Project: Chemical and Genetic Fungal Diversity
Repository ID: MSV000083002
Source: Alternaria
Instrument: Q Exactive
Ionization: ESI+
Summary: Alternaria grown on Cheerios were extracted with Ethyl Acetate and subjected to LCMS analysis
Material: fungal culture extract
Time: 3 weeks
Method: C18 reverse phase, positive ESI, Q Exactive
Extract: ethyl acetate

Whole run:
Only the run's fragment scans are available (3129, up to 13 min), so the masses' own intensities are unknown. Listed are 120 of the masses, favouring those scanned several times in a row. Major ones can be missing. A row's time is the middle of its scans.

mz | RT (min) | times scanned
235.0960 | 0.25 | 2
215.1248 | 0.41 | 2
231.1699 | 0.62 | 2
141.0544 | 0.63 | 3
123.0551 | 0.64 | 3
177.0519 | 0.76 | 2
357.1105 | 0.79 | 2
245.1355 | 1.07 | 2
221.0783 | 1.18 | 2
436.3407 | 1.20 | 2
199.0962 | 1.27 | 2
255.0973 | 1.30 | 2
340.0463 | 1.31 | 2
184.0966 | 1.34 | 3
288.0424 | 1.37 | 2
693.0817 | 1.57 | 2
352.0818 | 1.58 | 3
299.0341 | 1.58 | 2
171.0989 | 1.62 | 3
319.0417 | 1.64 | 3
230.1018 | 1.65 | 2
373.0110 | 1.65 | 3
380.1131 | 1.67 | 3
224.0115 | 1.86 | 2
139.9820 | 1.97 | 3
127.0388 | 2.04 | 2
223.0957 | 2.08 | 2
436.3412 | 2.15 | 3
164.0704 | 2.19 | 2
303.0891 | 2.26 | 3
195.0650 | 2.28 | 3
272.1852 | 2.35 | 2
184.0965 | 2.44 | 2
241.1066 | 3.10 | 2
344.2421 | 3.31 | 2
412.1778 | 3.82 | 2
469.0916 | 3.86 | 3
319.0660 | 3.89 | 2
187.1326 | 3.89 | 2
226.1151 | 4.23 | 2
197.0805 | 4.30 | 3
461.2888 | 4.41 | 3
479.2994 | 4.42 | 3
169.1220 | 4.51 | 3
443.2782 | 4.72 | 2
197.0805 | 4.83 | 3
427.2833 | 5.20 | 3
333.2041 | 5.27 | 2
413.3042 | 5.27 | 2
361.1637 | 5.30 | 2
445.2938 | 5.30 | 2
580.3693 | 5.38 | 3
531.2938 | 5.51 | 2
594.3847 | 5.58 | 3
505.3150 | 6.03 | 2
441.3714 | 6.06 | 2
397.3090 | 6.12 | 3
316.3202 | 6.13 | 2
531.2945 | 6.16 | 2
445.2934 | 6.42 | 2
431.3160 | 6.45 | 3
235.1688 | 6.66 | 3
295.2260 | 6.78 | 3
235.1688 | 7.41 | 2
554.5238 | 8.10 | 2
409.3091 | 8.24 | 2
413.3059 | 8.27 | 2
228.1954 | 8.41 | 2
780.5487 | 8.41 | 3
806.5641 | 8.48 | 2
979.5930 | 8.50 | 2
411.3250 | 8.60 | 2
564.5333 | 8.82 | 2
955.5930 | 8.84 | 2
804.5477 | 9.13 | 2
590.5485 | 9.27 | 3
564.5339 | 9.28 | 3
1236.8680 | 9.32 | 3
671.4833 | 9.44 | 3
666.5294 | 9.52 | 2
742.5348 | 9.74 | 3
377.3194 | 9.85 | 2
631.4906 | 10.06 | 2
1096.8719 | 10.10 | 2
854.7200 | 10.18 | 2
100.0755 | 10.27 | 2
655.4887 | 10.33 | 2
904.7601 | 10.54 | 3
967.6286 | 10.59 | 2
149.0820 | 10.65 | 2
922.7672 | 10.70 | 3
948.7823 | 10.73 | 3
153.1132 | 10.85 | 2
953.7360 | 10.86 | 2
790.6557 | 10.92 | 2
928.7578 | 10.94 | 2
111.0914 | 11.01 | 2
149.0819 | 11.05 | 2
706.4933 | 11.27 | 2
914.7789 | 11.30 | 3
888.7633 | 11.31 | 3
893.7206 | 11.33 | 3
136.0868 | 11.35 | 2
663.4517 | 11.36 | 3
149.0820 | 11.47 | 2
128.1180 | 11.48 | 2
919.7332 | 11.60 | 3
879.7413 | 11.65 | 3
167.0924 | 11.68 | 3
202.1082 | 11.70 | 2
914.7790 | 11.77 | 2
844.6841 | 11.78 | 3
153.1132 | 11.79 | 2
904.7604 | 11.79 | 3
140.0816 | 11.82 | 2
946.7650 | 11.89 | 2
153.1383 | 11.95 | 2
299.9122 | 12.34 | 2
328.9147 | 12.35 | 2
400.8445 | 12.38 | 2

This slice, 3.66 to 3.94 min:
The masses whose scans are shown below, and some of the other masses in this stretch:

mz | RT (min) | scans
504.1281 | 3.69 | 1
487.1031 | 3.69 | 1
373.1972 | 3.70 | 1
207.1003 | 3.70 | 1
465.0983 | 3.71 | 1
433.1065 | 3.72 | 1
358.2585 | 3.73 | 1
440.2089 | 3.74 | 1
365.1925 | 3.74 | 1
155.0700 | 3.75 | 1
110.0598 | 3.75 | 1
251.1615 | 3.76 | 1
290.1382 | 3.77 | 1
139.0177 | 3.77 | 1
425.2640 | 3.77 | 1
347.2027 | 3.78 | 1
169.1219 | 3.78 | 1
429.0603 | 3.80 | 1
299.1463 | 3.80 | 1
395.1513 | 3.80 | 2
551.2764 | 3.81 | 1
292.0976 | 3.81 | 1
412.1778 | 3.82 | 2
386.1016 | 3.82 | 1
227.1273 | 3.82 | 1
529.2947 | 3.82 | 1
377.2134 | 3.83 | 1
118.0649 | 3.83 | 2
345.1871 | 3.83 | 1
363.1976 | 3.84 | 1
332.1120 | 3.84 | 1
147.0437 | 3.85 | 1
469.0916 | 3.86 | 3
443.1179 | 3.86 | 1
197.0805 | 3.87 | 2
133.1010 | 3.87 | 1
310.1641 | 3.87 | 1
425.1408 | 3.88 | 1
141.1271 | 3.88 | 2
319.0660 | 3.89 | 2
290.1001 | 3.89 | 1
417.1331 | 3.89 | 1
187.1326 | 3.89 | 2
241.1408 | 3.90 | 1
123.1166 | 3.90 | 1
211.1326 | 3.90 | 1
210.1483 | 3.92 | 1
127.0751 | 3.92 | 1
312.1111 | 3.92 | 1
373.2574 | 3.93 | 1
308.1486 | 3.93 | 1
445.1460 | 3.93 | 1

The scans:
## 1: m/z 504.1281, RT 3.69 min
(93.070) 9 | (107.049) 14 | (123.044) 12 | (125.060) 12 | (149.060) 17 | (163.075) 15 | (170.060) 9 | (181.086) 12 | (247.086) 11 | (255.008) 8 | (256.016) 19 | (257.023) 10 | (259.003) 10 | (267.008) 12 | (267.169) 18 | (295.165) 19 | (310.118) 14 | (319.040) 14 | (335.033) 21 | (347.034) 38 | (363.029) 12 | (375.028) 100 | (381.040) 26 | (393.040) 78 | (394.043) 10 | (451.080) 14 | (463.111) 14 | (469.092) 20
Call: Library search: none. No confident formula. Mass differences fit H2O + NH3 to 469.092. By mass alone: 125.060 C7H9O2+, 123.044 C7H7O2+, 107.049 C7H7O+, 93.070 C7H9+.

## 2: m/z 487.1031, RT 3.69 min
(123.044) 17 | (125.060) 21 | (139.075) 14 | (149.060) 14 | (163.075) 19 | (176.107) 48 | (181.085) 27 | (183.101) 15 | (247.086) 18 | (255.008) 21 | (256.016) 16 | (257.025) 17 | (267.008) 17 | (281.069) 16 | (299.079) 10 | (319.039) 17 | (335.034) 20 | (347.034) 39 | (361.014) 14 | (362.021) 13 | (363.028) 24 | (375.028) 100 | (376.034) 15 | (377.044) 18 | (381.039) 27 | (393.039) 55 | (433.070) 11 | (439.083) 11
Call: Reads as metal adduct ion. Estimated probability 0.59.

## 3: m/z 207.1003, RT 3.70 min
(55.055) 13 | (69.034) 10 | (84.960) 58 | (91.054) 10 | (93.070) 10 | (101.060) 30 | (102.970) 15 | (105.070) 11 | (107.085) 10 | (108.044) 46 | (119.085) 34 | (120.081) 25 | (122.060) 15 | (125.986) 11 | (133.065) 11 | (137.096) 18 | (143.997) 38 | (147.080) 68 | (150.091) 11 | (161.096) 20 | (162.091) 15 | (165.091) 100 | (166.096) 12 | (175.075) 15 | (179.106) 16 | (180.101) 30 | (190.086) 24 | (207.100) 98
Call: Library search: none. No confident formula. Mass differences fit CO to 179.106, C2H2O to 165.091, CH2O2 to 161.096, C2H4O2 to 147.080. By mass alone: 150.091 C9H12NO+, 137.096 C9H13O+, 119.085 C9H11+, 107.085 C8H11+, 105.070 C8H9+, 101.060 C5H9O2+, 93.070 C7H9+, 91.054 C7H7+.

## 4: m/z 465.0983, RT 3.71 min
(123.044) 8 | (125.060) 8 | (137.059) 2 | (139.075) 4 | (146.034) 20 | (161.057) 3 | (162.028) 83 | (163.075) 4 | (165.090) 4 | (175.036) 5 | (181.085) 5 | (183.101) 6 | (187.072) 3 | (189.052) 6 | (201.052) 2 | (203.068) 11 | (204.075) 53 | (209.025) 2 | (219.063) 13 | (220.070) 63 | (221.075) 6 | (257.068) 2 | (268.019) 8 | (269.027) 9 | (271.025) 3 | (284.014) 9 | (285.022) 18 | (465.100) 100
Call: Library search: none. Tentative formulas, best first: C13H23N4NaO11P+ 0.12. By mass alone: 125.060 C7H9O2+, 123.044 C7H7O2+.

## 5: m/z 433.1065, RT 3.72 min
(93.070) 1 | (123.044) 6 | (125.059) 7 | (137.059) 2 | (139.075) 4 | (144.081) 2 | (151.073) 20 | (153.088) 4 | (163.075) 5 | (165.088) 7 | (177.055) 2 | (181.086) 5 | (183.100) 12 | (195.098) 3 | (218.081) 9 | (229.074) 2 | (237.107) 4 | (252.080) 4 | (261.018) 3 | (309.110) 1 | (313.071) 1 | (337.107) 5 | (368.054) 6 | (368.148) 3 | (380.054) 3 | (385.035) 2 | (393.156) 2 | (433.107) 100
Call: Best ion formula, uncertain: C20H26KO6S+. This ion alone may not settle the call.

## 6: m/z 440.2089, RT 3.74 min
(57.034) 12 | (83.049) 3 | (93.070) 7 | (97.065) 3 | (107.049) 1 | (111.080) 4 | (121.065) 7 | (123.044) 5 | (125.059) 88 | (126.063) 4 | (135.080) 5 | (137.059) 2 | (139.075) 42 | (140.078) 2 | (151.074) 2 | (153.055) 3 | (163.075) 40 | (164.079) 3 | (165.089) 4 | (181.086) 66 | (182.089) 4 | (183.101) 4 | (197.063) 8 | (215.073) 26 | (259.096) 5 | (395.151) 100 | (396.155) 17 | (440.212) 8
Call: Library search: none. Tentative formulas, best first: C22H34NO6S+ 0.64. Assuming C22H34NO6S+: peaks explained: 395.151 C20H27O6S+, 259.096 C15H15O4+, 215.073 C10H15O3S+, 197.063 C10H13O2S+, 181.086 C10H13O3+, 163.075 C10H11O2+, 139.075 C8H11O2+, 135.080 C9H11O+, 125.059 C7H9O2+, 123.044 C7H7O2+, 121.065 C8H9O+, 93.070 C7H9+, 57.034 C3H5O+. Mass differences fit C2H7N to 395.151.

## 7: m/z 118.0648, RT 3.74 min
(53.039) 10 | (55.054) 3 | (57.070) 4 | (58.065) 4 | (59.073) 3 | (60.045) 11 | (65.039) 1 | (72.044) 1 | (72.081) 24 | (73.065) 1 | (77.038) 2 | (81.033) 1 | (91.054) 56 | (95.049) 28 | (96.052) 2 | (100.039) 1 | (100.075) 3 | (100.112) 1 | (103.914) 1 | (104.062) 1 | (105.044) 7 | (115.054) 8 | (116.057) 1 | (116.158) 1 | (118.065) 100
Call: Ion formula C8H8N+; adduct and structure open.

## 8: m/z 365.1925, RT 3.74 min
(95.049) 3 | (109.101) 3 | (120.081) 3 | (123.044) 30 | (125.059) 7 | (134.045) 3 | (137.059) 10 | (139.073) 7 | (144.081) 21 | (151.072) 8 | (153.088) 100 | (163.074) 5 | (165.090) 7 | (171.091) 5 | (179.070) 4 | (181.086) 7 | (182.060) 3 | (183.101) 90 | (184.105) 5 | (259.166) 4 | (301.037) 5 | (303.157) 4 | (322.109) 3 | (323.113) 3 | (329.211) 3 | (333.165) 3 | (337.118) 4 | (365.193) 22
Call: Best ion formula, uncertain: C18H30NaO6+. This scan alone may not settle the call. Estimated probability 0.72.
Assigned peaks:
- m/z 123.044 C7H7O2+
- m/z 125.059 C7H9O2+
- m/z 137.059 C8H9O2+
- m/z 139.073 C6H12NaO2+
- m/z 151.072 C7H12NaO2+
- m/z 153.088 C7H14NaO2+
- m/z 163.074 C10H11O2+
- m/z 165.090 C10H13O2+
- m/z 179.070 C10H11O3+
- m/z 181.086 C10H13O3+ (loss of C8H17NaO3)
- m/z 183.101 C10H15O3+ (loss of C8H15NaO3)
- m/z 259.166 C15H24NaO2+ (loss of C3H6O4)
- m/z 365.193 C18H30NaO6+ (precursor)

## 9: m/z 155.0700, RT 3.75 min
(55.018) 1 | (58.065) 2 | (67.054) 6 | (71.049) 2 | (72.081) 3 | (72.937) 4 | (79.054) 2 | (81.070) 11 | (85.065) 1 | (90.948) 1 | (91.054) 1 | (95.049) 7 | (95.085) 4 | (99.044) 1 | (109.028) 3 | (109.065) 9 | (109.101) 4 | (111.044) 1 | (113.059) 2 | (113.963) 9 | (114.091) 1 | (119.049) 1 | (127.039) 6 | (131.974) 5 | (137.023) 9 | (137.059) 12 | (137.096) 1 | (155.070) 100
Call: Ion formula C8H11O3+; adduct and structure open. May be an in-source fragment. Estimated probability 0.98.
Assigned peaks:
- m/z 55.018 C3H3O+ (loss of C5H8O2)
- m/z 67.054 C5H7+ (loss of C3H4O3)
- m/z 71.049 C4H7O+ (loss of C4H4O2)
- m/z 79.054 C6H7+ (loss of C2H4O3)
- m/z 81.070 C6H9+ (loss of C2H2O3)
- m/z 85.065 C5H9O+ (loss of C3H2O2)
- m/z 91.054 C7H7+ (loss of CH2O2 + H2O)
- m/z 95.049 C6H7O+ (loss of C2H4O2)
- m/z 99.044 C5H7O2+ (loss of C3H4O)
- m/z 109.028 C6H5O2+ (loss of C2H6O)
- m/z 109.065 C7H9O+ (loss of CH2O2)
- m/z 111.044 C6H7O2+ (loss of C2H4O)
- m/z 113.059 C6H9O2+ (loss of C2H2O)
- m/z 119.049 C8H7O+ (loss of 2 H2O)
- m/z 127.039 C6H7O3+ (loss of C2H4)
- m/z 137.059 C8H9O2+ (loss of H2O)
- m/z 155.070 C8H11O3+ (precursor)

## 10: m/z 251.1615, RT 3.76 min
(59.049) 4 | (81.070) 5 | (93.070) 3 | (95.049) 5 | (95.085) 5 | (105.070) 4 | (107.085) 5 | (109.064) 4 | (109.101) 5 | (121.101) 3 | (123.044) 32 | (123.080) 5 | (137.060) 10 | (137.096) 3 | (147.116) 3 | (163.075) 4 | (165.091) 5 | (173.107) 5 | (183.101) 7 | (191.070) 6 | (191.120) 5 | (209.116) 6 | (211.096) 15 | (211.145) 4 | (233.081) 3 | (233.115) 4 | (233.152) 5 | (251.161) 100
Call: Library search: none. No confident formula. Mass differences fit H2O to 233.152, C3H6 to 209.116. By mass alone: 109.101 C8H13+, 95.085 C7H11+, 81.070 C6H9+, 59.049 C3H7O+.

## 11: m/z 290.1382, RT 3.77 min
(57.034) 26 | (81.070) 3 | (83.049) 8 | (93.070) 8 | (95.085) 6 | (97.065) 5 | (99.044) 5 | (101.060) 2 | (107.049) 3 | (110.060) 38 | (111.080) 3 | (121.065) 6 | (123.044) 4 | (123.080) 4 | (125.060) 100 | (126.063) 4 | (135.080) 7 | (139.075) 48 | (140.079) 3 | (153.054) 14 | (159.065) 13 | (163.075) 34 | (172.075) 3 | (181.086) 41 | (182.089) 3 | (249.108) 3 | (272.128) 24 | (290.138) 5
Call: C16H20NO4+; most likely C16H19NO4 as [M+H]+. No structure assigned. Estimated probability 0.83.
Assigned peaks:
- m/z 57.034 C3H5O+
- m/z 83.049 C5H7O+
- m/z 93.070 C7H9+ (loss of C9H11NO4)
- m/z 95.085 C7H11+ (loss of C9H9NO4)
- m/z 97.065 C6H9O+ (loss of C10H11NO3)
- m/z 99.044 C5H7O2+ (loss of C11H13NO2)
- m/z 110.060 C6H8NO+ (loss of C10H12O3)
- m/z 121.065 C8H9O+ (loss of C8H11NO3)
- m/z 125.060 C7H9O2+ (loss of C9H11NO2)
- m/z 135.080 C9H11O+ (loss of C7H9NO3)
- m/z 139.075 C8H11O2+ (loss of C8H9NO2)
- m/z 153.054 C8H9O3+ (loss of C8H11NO)
- m/z 159.065 C7H11O4+ (loss of C9H9N)
- m/z 163.075 C10H11O2+ (loss of C6H9NO2)
- m/z 181.086 C10H13O3+ (loss of C6H7NO)
- m/z 272.128 C16H18NO3+ (loss of H2O)
- m/z 290.138 C16H20NO4+ (precursor)

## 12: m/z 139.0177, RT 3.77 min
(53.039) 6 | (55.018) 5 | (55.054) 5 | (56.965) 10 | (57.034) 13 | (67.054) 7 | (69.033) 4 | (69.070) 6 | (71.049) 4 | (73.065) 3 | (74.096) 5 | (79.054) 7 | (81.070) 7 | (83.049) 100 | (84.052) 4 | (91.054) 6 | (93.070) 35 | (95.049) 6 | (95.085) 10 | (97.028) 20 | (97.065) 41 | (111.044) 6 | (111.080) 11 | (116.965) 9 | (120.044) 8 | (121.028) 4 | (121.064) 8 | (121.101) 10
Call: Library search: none. No confident formula. By mass alone: 57.034 C3H5O+.

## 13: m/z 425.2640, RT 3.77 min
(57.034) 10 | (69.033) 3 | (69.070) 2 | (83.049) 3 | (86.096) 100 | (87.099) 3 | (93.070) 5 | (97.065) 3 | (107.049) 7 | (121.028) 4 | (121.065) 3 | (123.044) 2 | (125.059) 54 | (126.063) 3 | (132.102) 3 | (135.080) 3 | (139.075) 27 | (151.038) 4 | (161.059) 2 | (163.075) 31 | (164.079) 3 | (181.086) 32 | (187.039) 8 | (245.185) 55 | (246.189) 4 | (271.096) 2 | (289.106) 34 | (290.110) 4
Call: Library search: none. Tentative formulas, best first: C22H37N2O6+ 0.49. By mass alone: 125.059 C7H9O2+, 107.049 C7H7O+, 86.096 C5H12N+, 57.034 C3H5O+.

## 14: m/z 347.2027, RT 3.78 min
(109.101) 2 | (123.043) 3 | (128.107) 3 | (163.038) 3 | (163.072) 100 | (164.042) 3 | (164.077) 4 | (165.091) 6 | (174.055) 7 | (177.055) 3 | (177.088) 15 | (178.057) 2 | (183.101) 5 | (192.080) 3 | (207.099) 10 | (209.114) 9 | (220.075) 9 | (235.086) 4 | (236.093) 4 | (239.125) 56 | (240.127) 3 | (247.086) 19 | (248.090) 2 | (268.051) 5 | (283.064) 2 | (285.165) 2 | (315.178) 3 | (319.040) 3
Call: [M+H]+ of C13H26N6O5; best candidate, uncertain: COCNc1nc(N(COC)COC)nc(N(COC)COC)n1. Estimated probability 0.66.
Assigned peaks:
- m/z 163.072 C6H7N6+
- m/z 174.055 C10H8NO2+
- m/z 177.088 C7H9N6+
Candidates for C13H26N6O5 [M+H]+, with the chance of each:
- COCNc1nc(N(COC)COC)nc(N(COC)COC)n1, p=66%
- other, p=34%

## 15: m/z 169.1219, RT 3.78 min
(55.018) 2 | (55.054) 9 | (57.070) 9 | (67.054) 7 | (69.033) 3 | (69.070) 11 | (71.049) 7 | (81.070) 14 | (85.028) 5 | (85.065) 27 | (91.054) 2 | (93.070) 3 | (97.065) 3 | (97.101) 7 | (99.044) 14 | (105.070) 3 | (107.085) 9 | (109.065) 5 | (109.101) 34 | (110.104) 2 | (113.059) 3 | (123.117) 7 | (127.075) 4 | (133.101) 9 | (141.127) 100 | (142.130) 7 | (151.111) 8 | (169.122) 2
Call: Ion formula C10H17O2+; adduct and structure open. Estimated probability 1.00.
Assigned peaks:
- m/z 55.054 C4H7+ (loss of C6H10O2)
- m/z 57.070 C4H9+ (loss of C6H8O2)
- m/z 67.054 C5H7+ (loss of C5H10O2)
- m/z 69.070 C5H9+ (loss of C5H8O2)
- m/z 71.049 C4H7O+ (loss of C6H10O)
- m/z 81.070 C6H9+ (loss of C4H8O2)
- m/z 85.028 C4H5O2+ (loss of C6H12)
- m/z 85.065 C5H9O+ (loss of C5H8O)
- m/z 97.101 C7H13+ (loss of C3H4O2)
- m/z 99.044 C5H7O2+ (loss of C5H10)
- m/z 107.085 C8H11+ (loss of C2H6O2)
- m/z 109.065 C7H9O+ (loss of C3H8O)
- m/z 109.101 C8H13+ (loss of C2H4O2)
- m/z 123.117 C9H15+ (loss of CH2O2)
- m/z 133.101 C10H13+ (loss of 2 H2O)
- m/z 141.127 C9H17O+ (loss of CO)
- m/z 151.111 C10H15O+ (loss of H2O)
- m/z 169.122 C10H17O2+ (precursor)

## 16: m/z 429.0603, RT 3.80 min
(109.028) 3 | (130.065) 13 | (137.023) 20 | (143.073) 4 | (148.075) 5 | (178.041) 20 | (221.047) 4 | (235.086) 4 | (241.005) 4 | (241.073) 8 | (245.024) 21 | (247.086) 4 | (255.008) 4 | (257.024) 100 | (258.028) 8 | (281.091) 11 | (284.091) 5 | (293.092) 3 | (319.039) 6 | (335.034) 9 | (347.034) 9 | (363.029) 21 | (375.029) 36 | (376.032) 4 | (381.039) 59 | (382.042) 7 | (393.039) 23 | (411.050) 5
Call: Reads as metal adduct ion. Estimated probability 0.59.

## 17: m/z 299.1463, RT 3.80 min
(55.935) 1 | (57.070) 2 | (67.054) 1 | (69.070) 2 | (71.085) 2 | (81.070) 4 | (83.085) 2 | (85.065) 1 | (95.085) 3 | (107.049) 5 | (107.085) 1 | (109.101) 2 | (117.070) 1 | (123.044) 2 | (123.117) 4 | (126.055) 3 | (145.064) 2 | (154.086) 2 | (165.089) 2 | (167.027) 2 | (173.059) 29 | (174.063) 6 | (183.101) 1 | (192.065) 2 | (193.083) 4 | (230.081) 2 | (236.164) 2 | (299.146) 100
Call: Best ion formula, uncertain: C13H24NaO6+. This ion alone may not settle the call.

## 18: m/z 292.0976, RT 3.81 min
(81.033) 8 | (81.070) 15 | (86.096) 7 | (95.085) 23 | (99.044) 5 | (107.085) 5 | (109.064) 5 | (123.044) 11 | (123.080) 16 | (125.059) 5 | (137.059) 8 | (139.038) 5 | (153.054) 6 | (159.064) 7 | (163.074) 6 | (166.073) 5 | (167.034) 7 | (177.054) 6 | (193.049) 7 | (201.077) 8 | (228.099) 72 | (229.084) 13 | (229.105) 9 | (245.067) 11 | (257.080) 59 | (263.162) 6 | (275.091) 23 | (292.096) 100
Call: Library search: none. No confident formula. By mass alone: 139.038 C7H7O3+, 125.059 C7H9O2+, 123.080 C8H11O+, 123.044 C7H7O2+, 109.064 C7H9O+, 107.085 C8H11+, 99.044 C5H7O2+, 95.085 C7H11+, 86.096 C5H12N+, 81.070 C6H9+, 81.033 C5H5O+.

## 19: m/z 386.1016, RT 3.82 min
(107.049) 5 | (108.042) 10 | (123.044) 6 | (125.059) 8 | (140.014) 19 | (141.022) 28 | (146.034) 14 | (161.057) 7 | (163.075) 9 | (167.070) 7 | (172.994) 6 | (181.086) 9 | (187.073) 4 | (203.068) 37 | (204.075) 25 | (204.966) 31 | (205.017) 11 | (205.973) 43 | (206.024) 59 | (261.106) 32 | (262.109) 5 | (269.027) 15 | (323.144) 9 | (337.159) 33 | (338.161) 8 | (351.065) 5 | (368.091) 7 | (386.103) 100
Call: Best ion formula, uncertain: C18H21NNaO5S+. Estimated probability 0.53.
Assigned peaks:
- m/z 107.049 C7H7O+
- m/z 108.042 C4H7NNaO+
- m/z 123.044 C7H7O2+
- m/z 125.059 C7H9O2+
- m/z 141.022 C3H9O4S+
- m/z 146.034 C7H7NaO2+•
- m/z 161.057 C8H10NaO2+
- m/z 163.075 C10H11O2+
- m/z 167.070 C9H11O3+
- m/z 181.086 C10H13O3+
- m/z 187.073 C10H12NaO2+ (loss of C8H9NO3S)
- m/z 203.068 C10H12NaO3+ (loss of C8H9NO2S)
- m/z 204.075 C10H13NaO3+•
- m/z 205.017 C7H9O5S+ (loss of C11H12NNa)
- m/z 206.024 C8H9NNaO2S+ (loss of C10H12O3)
- m/z 269.027 C15H9O3S+
- m/z 368.091 C18H19NNaO4S+ (loss of H2O)
- m/z 386.103 C18H21NNaO5S+ (precursor)

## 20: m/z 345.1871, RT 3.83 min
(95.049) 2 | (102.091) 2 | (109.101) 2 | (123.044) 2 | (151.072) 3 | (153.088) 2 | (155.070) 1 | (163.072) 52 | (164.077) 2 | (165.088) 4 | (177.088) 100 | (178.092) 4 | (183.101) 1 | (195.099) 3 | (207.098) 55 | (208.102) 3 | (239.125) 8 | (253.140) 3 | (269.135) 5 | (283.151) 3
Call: Best ion formula, uncertain: C15H30NaO7+. This ion alone may not settle the call. Estimated probability 0.50.
Assigned peaks:
- m/z 165.088 C8H14NaO2+ (loss of C7H16O5)
- m/z 239.125 C11H20NaO4+ (loss of C4H10O3)
- m/z 269.135 C12H22NaO5+ (loss of C3H8O2)

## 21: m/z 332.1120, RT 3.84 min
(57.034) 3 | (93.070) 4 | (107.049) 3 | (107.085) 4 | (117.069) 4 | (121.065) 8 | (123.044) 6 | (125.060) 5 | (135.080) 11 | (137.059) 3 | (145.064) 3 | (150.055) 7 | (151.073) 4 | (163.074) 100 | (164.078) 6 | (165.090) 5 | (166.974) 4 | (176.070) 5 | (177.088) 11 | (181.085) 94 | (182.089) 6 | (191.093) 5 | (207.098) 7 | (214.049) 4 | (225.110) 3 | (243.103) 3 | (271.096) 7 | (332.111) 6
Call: Best ion formula, uncertain: C17H18NO6+. Estimated probability 0.77.
Assigned peaks:
- m/z 93.070 C7H9+
- m/z 121.065 C8H9O+
- m/z 123.044 C7H7O2+
- m/z 125.060 C7H9O2+
- m/z 135.080 C9H11O+ (loss of C8H7NO5)
- m/z 150.055 C8H8NO2+ (loss of C9H10O4)
- m/z 163.074 C10H11O2+ (loss of C7H7NO4)
- m/z 165.090 C10H13O2+ (loss of C7H5NO4)
- m/z 176.070 C10H10NO2+ (loss of C7H8O4)
- m/z 181.085 C10H13O3+ (loss of C7H5NO3)
- m/z 271.096 C16H15O4+ (loss of CH3NO2)
- m/z 332.111 C17H18NO6+ (precursor)

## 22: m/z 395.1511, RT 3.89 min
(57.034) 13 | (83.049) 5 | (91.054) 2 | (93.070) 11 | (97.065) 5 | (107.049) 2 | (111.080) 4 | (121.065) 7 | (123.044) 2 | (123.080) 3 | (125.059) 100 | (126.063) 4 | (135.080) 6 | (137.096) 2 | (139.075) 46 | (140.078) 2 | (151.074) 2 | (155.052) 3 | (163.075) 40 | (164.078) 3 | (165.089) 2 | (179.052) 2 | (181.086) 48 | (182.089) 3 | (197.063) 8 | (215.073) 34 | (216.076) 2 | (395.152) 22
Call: Best ion formula, uncertain: C20H27O6S+. This ion alone may not settle the call. Estimated probability 0.83.
Assigned peaks:
- m/z 57.034 C3H5O+
- m/z 83.049 C5H7O+
- m/z 93.070 C7H9+
- m/z 97.065 C6H9O+
- m/z 121.065 C8H9O+
- m/z 125.059 C7H9O2+
- m/z 135.080 C9H11O+
- m/z 139.075 C8H11O2+
- m/z 163.075 C10H11O2+
- m/z 181.086 C10H13O3+
- m/z 197.063 C10H13O2S+ (loss of C10H14O4)
- m/z 215.073 C10H15O3S+ (loss of C10H12O3)
- m/z 395.152 C20H27O6S+ (precursor)

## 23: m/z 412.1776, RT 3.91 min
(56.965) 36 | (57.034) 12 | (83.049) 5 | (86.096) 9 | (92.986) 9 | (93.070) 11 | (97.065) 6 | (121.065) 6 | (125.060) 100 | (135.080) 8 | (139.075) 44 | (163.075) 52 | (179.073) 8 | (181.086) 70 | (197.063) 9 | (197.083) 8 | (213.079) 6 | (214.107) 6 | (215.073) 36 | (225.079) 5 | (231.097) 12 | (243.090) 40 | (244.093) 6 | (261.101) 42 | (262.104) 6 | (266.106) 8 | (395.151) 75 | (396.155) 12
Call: C20H30NO6S+; most likely C20H26O6S as [M+NH4]+. No structure assigned. Estimated probability 0.83.
Assigned peaks:
- m/z 57.034 C3H5O+
- m/z 83.049 C5H7O+
- m/z 93.070 C7H9+
- m/z 97.065 C6H9O+
- m/z 121.065 C8H9O+
- m/z 125.060 C7H9O2+
- m/z 135.080 C9H11O+
- m/z 139.075 C8H11O2+
- m/z 163.075 C10H11O2+
- m/z 179.073 C7H15O3S+
- m/z 181.086 C10H13O3+
- m/z 197.063 C10H13O2S+
- m/z 197.083 C7H17O4S+
- m/z 213.079 C7H17O5S+ (loss of C13H13NO)
- m/z 214.107 C10H16NO4+ (loss of C10H14O2S)
- m/z 215.073 C10H15O3S+ (loss of C10H15NO3)
- m/z 225.079 C8H17O5S+ (loss of C12H13NO)
- m/z 243.090 C8H19O6S+ (loss of C12H11N)
- m/z 395.151 C20H27O6S+ (loss of NH3)

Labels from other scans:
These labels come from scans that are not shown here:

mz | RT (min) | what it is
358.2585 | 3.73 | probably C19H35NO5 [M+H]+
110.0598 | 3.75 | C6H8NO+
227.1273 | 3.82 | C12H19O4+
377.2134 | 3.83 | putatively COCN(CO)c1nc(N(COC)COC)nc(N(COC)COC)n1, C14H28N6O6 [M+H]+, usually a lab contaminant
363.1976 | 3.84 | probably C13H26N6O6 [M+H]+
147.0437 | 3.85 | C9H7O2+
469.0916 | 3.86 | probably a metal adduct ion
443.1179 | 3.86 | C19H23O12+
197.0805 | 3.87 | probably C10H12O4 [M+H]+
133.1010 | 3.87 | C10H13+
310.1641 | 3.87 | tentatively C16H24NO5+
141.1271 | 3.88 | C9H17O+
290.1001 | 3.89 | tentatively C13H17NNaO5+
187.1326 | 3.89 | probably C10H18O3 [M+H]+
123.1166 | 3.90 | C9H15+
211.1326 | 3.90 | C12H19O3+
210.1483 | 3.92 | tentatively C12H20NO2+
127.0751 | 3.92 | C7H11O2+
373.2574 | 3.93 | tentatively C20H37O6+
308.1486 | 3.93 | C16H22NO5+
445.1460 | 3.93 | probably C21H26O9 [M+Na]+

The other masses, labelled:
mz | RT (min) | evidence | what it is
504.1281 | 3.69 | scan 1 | unlabelled
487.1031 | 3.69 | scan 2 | probably a metal adduct ion
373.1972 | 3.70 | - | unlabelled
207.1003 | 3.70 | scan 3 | unlabelled
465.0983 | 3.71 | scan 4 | unlabelled
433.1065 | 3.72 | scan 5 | tentatively C20H26KO6S+
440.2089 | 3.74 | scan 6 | unlabelled
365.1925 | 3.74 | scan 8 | tentatively C18H30NaO6+
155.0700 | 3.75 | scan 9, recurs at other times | C8H11O3+ (perhaps background, or a peak's tail)
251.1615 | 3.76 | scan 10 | unlabelled
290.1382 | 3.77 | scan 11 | probably C16H19NO4 [M+H]+
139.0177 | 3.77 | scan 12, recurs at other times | unlabelled (perhaps background, or a peak's tail)
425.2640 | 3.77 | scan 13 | unlabelled
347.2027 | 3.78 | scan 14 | tentatively COCNc1nc(N(COC)COC)nc(N(COC)COC)n1, C13H26N6O5 [M+H]+, usually a lab contaminant
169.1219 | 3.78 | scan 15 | C10H17O2+
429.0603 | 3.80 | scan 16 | probably a metal adduct ion
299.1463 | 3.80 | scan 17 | tentatively C13H24NaO6+
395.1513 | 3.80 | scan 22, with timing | probably [M+H]+ of the molecule that gives 412.1778 (C20H26O6S)
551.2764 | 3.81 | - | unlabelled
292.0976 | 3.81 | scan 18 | unlabelled
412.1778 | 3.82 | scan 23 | probably C20H26O6S [M+NH4]+
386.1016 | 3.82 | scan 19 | tentatively C18H21NNaO5S+
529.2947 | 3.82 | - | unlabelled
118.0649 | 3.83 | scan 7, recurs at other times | probably C8H8N+ (perhaps background, or a peak's tail)
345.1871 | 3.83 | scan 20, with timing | tentatively C15H30NaO7+, though it may just be [M+H-H2O]+ of the molecule that gives 363.1976 (C13H26N6O6)
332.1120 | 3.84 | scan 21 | tentatively C17H18NO6+
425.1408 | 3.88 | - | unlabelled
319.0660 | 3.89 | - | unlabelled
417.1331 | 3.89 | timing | probably [M+Na]+ of the molecule that gives 412.1778 (C20H26O6S)
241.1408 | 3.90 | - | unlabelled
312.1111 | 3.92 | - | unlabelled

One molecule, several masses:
- At 3.82 min, 3 masses probably come from one molecule, C20H26O6S: 412.1778 [M+NH4]+, 395.1513 [M+H]+ and 417.1331 [M+Na]+.